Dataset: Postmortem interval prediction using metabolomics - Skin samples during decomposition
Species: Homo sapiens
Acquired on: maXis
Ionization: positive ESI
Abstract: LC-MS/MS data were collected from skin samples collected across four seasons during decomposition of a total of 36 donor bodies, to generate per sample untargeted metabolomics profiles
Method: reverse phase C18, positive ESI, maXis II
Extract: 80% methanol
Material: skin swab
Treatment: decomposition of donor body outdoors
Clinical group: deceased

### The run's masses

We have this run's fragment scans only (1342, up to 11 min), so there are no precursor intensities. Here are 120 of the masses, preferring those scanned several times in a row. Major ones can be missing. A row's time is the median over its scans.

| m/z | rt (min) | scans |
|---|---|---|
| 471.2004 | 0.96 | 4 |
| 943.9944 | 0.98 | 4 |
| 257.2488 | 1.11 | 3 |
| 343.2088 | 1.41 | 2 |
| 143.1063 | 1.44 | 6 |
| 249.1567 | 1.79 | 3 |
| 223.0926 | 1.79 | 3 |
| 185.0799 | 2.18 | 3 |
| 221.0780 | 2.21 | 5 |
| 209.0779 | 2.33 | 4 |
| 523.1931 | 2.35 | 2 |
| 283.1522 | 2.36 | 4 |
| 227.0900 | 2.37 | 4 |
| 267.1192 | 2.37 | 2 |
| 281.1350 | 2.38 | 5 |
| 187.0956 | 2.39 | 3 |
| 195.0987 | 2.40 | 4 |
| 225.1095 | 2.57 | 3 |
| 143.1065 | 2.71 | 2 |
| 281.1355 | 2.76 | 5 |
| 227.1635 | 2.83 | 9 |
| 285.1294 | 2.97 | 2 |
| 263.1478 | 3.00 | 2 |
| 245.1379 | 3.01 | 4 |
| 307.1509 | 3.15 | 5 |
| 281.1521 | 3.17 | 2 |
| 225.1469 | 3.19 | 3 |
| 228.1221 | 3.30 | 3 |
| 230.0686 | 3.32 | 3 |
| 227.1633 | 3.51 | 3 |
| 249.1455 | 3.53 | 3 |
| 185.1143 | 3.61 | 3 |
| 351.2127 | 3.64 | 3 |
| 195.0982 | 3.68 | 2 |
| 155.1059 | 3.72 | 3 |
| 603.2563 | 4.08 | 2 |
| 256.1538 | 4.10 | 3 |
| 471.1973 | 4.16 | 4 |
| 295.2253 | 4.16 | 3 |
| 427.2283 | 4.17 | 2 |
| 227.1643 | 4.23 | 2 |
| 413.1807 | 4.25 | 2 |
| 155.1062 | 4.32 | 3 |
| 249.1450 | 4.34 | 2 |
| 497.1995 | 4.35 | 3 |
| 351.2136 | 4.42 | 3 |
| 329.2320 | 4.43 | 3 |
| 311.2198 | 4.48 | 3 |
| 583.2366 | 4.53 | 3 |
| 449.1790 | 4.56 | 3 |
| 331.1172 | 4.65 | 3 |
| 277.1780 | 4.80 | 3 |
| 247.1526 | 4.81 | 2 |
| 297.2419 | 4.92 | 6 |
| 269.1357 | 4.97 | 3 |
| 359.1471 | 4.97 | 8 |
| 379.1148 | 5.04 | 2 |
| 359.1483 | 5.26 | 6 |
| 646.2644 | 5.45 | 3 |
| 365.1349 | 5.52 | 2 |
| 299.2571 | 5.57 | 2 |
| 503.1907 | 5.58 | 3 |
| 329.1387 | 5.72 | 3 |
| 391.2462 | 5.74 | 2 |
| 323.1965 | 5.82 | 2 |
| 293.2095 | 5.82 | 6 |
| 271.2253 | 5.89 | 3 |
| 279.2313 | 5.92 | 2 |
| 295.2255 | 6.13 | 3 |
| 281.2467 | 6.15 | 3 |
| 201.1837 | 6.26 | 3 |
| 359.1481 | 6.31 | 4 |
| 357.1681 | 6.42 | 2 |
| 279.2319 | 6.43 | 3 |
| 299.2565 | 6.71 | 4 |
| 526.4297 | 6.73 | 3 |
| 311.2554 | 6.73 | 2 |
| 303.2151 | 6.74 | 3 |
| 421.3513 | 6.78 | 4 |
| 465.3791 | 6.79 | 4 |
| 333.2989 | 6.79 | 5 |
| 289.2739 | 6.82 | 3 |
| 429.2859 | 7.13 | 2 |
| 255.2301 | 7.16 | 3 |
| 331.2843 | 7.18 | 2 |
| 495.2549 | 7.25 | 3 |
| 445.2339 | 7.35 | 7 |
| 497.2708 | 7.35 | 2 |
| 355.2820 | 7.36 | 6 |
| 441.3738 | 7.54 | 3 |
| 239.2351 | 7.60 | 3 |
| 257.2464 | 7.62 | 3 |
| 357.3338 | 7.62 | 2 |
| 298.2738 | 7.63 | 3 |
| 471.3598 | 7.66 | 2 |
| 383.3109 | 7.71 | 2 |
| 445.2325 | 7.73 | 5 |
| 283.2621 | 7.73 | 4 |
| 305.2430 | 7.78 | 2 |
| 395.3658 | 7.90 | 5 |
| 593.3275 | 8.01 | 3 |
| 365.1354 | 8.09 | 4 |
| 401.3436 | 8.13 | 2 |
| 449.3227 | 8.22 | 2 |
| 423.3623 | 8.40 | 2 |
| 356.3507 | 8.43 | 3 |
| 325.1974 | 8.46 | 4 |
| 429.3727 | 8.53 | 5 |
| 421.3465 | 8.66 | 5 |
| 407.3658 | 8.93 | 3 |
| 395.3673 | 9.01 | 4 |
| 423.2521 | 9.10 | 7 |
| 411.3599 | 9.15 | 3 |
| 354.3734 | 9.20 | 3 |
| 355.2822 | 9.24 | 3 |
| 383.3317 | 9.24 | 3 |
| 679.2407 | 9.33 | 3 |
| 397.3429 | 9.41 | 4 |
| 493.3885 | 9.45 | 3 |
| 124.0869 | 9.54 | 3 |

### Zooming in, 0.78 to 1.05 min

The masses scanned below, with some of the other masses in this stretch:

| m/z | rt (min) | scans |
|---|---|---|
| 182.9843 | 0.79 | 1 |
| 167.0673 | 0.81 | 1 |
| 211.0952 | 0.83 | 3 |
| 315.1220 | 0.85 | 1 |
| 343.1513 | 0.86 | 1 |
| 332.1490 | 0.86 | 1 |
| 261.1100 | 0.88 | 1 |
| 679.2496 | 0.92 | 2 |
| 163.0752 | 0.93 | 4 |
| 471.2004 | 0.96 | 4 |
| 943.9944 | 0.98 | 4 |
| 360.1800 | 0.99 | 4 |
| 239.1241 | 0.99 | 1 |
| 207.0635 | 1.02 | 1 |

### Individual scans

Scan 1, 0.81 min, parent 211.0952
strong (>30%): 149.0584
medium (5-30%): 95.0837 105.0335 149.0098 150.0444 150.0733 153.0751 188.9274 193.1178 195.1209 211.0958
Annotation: [M+H]+ of C11H14O4, probably 2-(2-Hydroxyethoxy)ethyl benzoate, O=C(OCCOCCO)c1ccccc1. This scan alone may not settle the call. Estimated probability 0.77.
Chance of each structure for C11H14O4 [M+H]+: 0.77 2-(2-Hydroxyethoxy)ethyl benzoate, O=C(OCCOCCO)c1ccccc1 | 0.23 something else
Peak assignments: 105.0335 = C7H5O+ benzoyl | 149.0584 = C9H9O2+ (loss of C2H6O2) | 211.0958 = precursor

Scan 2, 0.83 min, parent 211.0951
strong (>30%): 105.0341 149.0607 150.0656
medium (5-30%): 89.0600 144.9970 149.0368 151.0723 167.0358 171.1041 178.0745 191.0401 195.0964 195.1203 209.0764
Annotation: [M+H]+ of C11H14O4, probably 2-(2-Hydroxyethoxy)ethyl benzoate, O=C(OCCOCCO)c1ccccc1. This scan alone may not settle the call. Estimated probability 0.77.
Chance of each structure for C11H14O4 [M+H]+: 0.77 2-(2-Hydroxyethoxy)ethyl benzoate, O=C(OCCOCCO)c1ccccc1 | 0.23 something else
Peak assignments: 89.0600 = C4H9O2+ | 105.0341 = C7H5O+ benzoyl | 149.0607 = C9H9O2+ (loss of C2H6O2) | 167.0358 = C8H7O4+ (loss of C3H8)

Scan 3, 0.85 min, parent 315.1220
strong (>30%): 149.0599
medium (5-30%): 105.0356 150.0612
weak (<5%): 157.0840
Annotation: [M+H]+ of C18H18O5, probably Diethylene glycol dibenzoate, O=C(OCCOCCOC(=O)c1ccccc1)c1ccccc1. This scan alone may not settle the call. Estimated probability 0.86.
Chance of each structure for C18H18O5 [M+H]+: 0.86 Diethylene glycol dibenzoate, O=C(OCCOCCOC(=O)c1ccccc1)c1ccccc1 | 0.14 something else
Peak assignments: 149.0599 = C9H9O2+

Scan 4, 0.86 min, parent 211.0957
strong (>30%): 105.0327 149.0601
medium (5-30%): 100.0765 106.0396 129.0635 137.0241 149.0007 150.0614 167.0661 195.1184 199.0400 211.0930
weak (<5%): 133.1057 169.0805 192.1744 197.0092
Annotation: [M+H]+ of C11H14O4, probably 2-(2-Hydroxyethoxy)ethyl benzoate, O=C(OCCOCCO)c1ccccc1. Estimated probability 0.77. Likely class: Benzene and substituted derivatives. This scan alone may not settle the call.
Chance of each structure for C11H14O4 [M+H]+: 0.77 2-(2-Hydroxyethoxy)ethyl benzoate, O=C(OCCOCCO)c1ccccc1 | 0.23 something else
Peak assignments: 105.0327 = C7H5O+ benzoyl | 137.0241 = C7H5O3+ (loss of C4H10O) | 149.0601 = C9H9O2+ (loss of C2H6O2)

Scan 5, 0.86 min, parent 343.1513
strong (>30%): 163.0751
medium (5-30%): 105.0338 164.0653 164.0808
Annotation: [M+H]+ of C20H22O5, probably Di(propylene glycol) dibenzoate, CC(COCC(C)OC(=O)c1ccccc1)OC(=O)c1ccccc1. This scan alone may not settle the call. Estimated probability 0.76.
Chance of each structure for C20H22O5 [M+H]+: 0.76 Di(propylene glycol) dibenzoate, CC(COCC(C)OC(=O)c1ccccc1)OC(=O)c1ccccc1 | 0.06 3-(3-benzoyloxypropoxy)propyl benzoate, O=C(OCCCOCCCOC(=O)c1ccccc1)c1ccccc1 | 0.05 2-(2-benzoyloxypropoxy)propyl benzoate, CC(COC(=O)c1ccccc1)OCC(C)OC(=O)c1ccccc1 | 0.13 something else
Peak assignments: 105.0338 = C7H5O+ benzoyl | 163.0751 = C10H11O2+

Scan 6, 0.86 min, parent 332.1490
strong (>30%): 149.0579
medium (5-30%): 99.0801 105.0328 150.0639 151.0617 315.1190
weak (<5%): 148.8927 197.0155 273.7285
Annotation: Composition C18H22NO5+; not identified further. This scan alone may not settle the call. Much of the strong signal is not assigned to this ion.

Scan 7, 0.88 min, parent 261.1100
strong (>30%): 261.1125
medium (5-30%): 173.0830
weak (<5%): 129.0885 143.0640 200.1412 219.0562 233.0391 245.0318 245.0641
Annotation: Ion formula probably C15H17O4+. This scan alone may not settle the call.

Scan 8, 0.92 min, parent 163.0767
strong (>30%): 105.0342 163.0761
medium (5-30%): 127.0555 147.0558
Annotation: Ion C10H11O2+, likely [M+H]+ of C10H10O2; structure open. This scan alone may not settle the call. Estimated probability 0.71.
Chance of each structure for C10H10O2 [M+H]+: 0.18 Allyl benzoate, C=CCOC(=O)c1ccccc1 | 0.08 Benzoylacetone, CC(=O)CC(=O)c1ccccc1 | 0.05 1-(7-methoxycyclohepta-1,3,4,6-tetraen-1-yl)ethanone, COC1=CC=C=CC=C1C(C)=O | 0.69 something else
Peak assignments: 105.0342 = C7H5O+ (loss of C3H6O) | 127.0555 = C10H7+ (loss of 2 H2O) | 163.0761 = precursor

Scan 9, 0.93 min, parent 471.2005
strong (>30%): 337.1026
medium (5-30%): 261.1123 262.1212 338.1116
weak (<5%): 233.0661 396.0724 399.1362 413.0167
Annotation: Ion C24H32NaO8+, likely [M+Na]+ of C24H32O8; structure open. This scan alone may not settle the call. Estimated probability 0.75.
Peak assignments: 233.0661 = C9H13O7+ | 337.1026 = C18H18NaO5+

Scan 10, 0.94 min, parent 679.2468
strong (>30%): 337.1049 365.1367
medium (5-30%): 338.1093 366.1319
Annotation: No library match. Candidate ion formulas, none certain: C33H40N2NaO12+, score 0.17.

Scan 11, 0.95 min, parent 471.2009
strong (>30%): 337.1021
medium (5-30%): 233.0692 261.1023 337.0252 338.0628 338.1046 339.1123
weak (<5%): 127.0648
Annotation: Ion C24H32NaO8+, likely [M+Na]+ of C24H32O8; structure open. This scan alone may not settle the call. Estimated probability 0.72.
Peak assignments: 337.1021 = C18H18NaO5+

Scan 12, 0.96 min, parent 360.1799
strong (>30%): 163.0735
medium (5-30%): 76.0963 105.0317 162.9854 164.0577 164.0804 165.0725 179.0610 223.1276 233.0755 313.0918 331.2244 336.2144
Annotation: Composition C20H26NO5+; not identified further. This scan alone may not settle the call. Much of the strong signal is not assigned to this ion.

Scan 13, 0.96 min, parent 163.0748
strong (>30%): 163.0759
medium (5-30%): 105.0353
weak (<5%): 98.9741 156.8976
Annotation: Ion formula probably C10H11O2+. Estimated probability 0.64.
Chance of each structure for C10H10O2 [M+H]+: 0.21 1-(7-methoxycyclohepta-1,3,4,6-tetraen-1-yl)ethanone, COC1=CC=C=CC=C1C(C)=O | 0.08 Benzoylacetone, CC(=O)CC(=O)c1ccccc1 | 0.08 Allyl benzoate, C=CCOC(=O)c1ccccc1 | 0.63 something else
Peak assignments: 105.0353 = C7H5O+ (loss of C3H6O) | 163.0759 = precursor

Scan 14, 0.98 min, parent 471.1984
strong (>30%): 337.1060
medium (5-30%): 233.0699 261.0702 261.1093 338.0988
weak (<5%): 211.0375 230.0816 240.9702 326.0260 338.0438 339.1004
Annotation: Ion formula probably C24H32NaO8+. Estimated probability 0.62.
Peak assignments: 261.1093 = C13H18NaO4+ | 337.1060 = C18H18NaO5+

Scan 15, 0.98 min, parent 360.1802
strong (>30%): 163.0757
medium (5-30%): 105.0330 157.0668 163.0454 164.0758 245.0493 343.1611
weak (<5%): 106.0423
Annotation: Likely Di(propylene glycol) dibenzoate, CC(COCC(C)OC(=O)c1ccccc1)OC(=O)c1ccccc1 or a close isomer (C20H22O5, [M+NH4]+). Estimated probability 0.79. Likely class: Benzene and substituted derivatives. This scan alone may not settle the call.
Chance of each structure for C20H22O5 [M+NH4]+: 0.46 Di(propylene glycol) dibenzoate, CC(COCC(C)OC(=O)c1ccccc1)OC(=O)c1ccccc1 | 0.19 2-(2-benzoyloxypropoxy)propyl benzoate, CC(COC(=O)c1ccccc1)OCC(C)OC(=O)c1ccccc1 | 0.09 2-(1-benzoyloxypropan-2-yloxy)propyl benzoate, CC(COC(=O)c1ccccc1)OC(C)COC(=O)c1ccccc1 | 0.08 3-(3-benzoyloxypropoxy)propyl benzoate, O=C(OCCCOCCCOC(=O)c1ccccc1)c1ccccc1 | 0.18 something else
Peak assignments: 105.0330 = C7H5O+ | 163.0757 = C10H11O2+

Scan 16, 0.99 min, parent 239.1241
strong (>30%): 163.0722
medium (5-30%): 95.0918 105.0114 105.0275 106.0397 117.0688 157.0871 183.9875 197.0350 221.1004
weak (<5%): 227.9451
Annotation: Ion formula probably C11H20NaO4+. This scan alone may not settle the call. Estimated probability 0.74.
Peak assignments: 157.0871 = C8H13O3+ (loss of C3H7NaO) | 163.0722 = C8H12NaO2+ (loss of C3H8O2)

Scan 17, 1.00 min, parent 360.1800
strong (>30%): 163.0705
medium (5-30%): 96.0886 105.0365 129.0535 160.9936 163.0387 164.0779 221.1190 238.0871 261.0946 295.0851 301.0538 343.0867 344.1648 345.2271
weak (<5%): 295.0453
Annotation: Composition C20H26NO5+; not identified further. This scan alone may not settle the call. Much of the strong signal is not assigned to this ion.

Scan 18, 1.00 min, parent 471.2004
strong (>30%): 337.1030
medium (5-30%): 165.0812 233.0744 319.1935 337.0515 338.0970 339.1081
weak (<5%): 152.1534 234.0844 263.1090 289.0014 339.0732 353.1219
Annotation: Ion C24H32NaO8+, likely [M+Na]+ of C24H32O8; structure open. This scan alone may not settle the call. Estimated probability 0.74.
Peak assignments: 263.1090 = C9H20NaO7+ | 319.1935 = C19H27O4+ | 337.1030 = C18H18NaO5+

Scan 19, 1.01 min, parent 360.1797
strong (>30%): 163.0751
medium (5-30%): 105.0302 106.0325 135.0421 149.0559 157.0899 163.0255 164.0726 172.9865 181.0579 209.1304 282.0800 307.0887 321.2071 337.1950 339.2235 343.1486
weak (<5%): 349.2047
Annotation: [M+NH4]+ of C20H22O5; a weak lead is Di(propylene glycol) dibenzoate, CC(COCC(C)OC(=O)c1ccccc1)OC(=O)c1ccccc1 or something close to it. This scan alone may not settle the call. Estimated probability 0.60.
Chance of each structure for C20H22O5 [M+NH4]+: 0.26 Di(propylene glycol) dibenzoate, CC(COCC(C)OC(=O)c1ccccc1)OC(=O)c1ccccc1 | 0.09 2-(2-benzoyloxypropoxy)propyl benzoate, CC(COC(=O)c1ccccc1)OCC(C)OC(=O)c1ccccc1 | 0.08 2-(1-benzoyloxypropan-2-yloxy)propyl benzoate, CC(COC(=O)c1ccccc1)OC(C)COC(=O)c1ccccc1 | 0.06 3-(3-benzoyloxypropoxy)propyl benzoate, O=C(OCCCOCCCOC(=O)c1ccccc1)c1ccccc1 | 0.51 something else
Peak assignments: 163.0751 = C10H11O2+ | 209.1304 = C16H17+

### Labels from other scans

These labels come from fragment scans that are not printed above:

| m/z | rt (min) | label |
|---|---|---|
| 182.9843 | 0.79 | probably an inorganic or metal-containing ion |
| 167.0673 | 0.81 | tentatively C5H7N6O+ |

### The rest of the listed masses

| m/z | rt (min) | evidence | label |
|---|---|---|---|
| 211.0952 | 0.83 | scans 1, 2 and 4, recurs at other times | likely 2-(2-Hydroxyethoxy)ethyl benzoate, C11H14O4 [M+H]+, usually a lab contaminant (perhaps background, or a peak's tail) |
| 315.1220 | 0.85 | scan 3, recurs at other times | likely Diethylene glycol dibenzoate, C18H18O5 [M+H]+, usually a lab contaminant (perhaps background, or a peak's tail) |
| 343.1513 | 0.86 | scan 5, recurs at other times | likely Di(propylene glycol) dibenzoate, C20H22O5 [M+H]+, usually a lab contaminant (perhaps background, or a peak's tail) |
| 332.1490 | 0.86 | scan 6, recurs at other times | probably C18H22NO5+ (the spectrum may be mixed) (perhaps background, or a peak's tail) |
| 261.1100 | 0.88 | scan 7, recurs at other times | tentatively C15H17O4+ (perhaps background, or a peak's tail) |
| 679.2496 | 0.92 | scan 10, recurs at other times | unknown (perhaps background, or a peak's tail) |
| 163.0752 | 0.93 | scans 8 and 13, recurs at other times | probably C10H10O2 [M+H]+ (perhaps background, or a peak's tail) |
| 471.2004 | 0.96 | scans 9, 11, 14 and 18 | probably C24H32O8 [M+Na]+ |
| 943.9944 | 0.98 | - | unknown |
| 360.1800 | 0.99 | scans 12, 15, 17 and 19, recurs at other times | likely Di(propylene glycol) dibenzoate or an isomer, C20H22O5 [M+NH4]+, usually a lab contaminant (perhaps background, or a peak's tail) |
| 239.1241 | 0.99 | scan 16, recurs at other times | tentatively C11H20NaO4+ (perhaps background, or a peak's tail) |
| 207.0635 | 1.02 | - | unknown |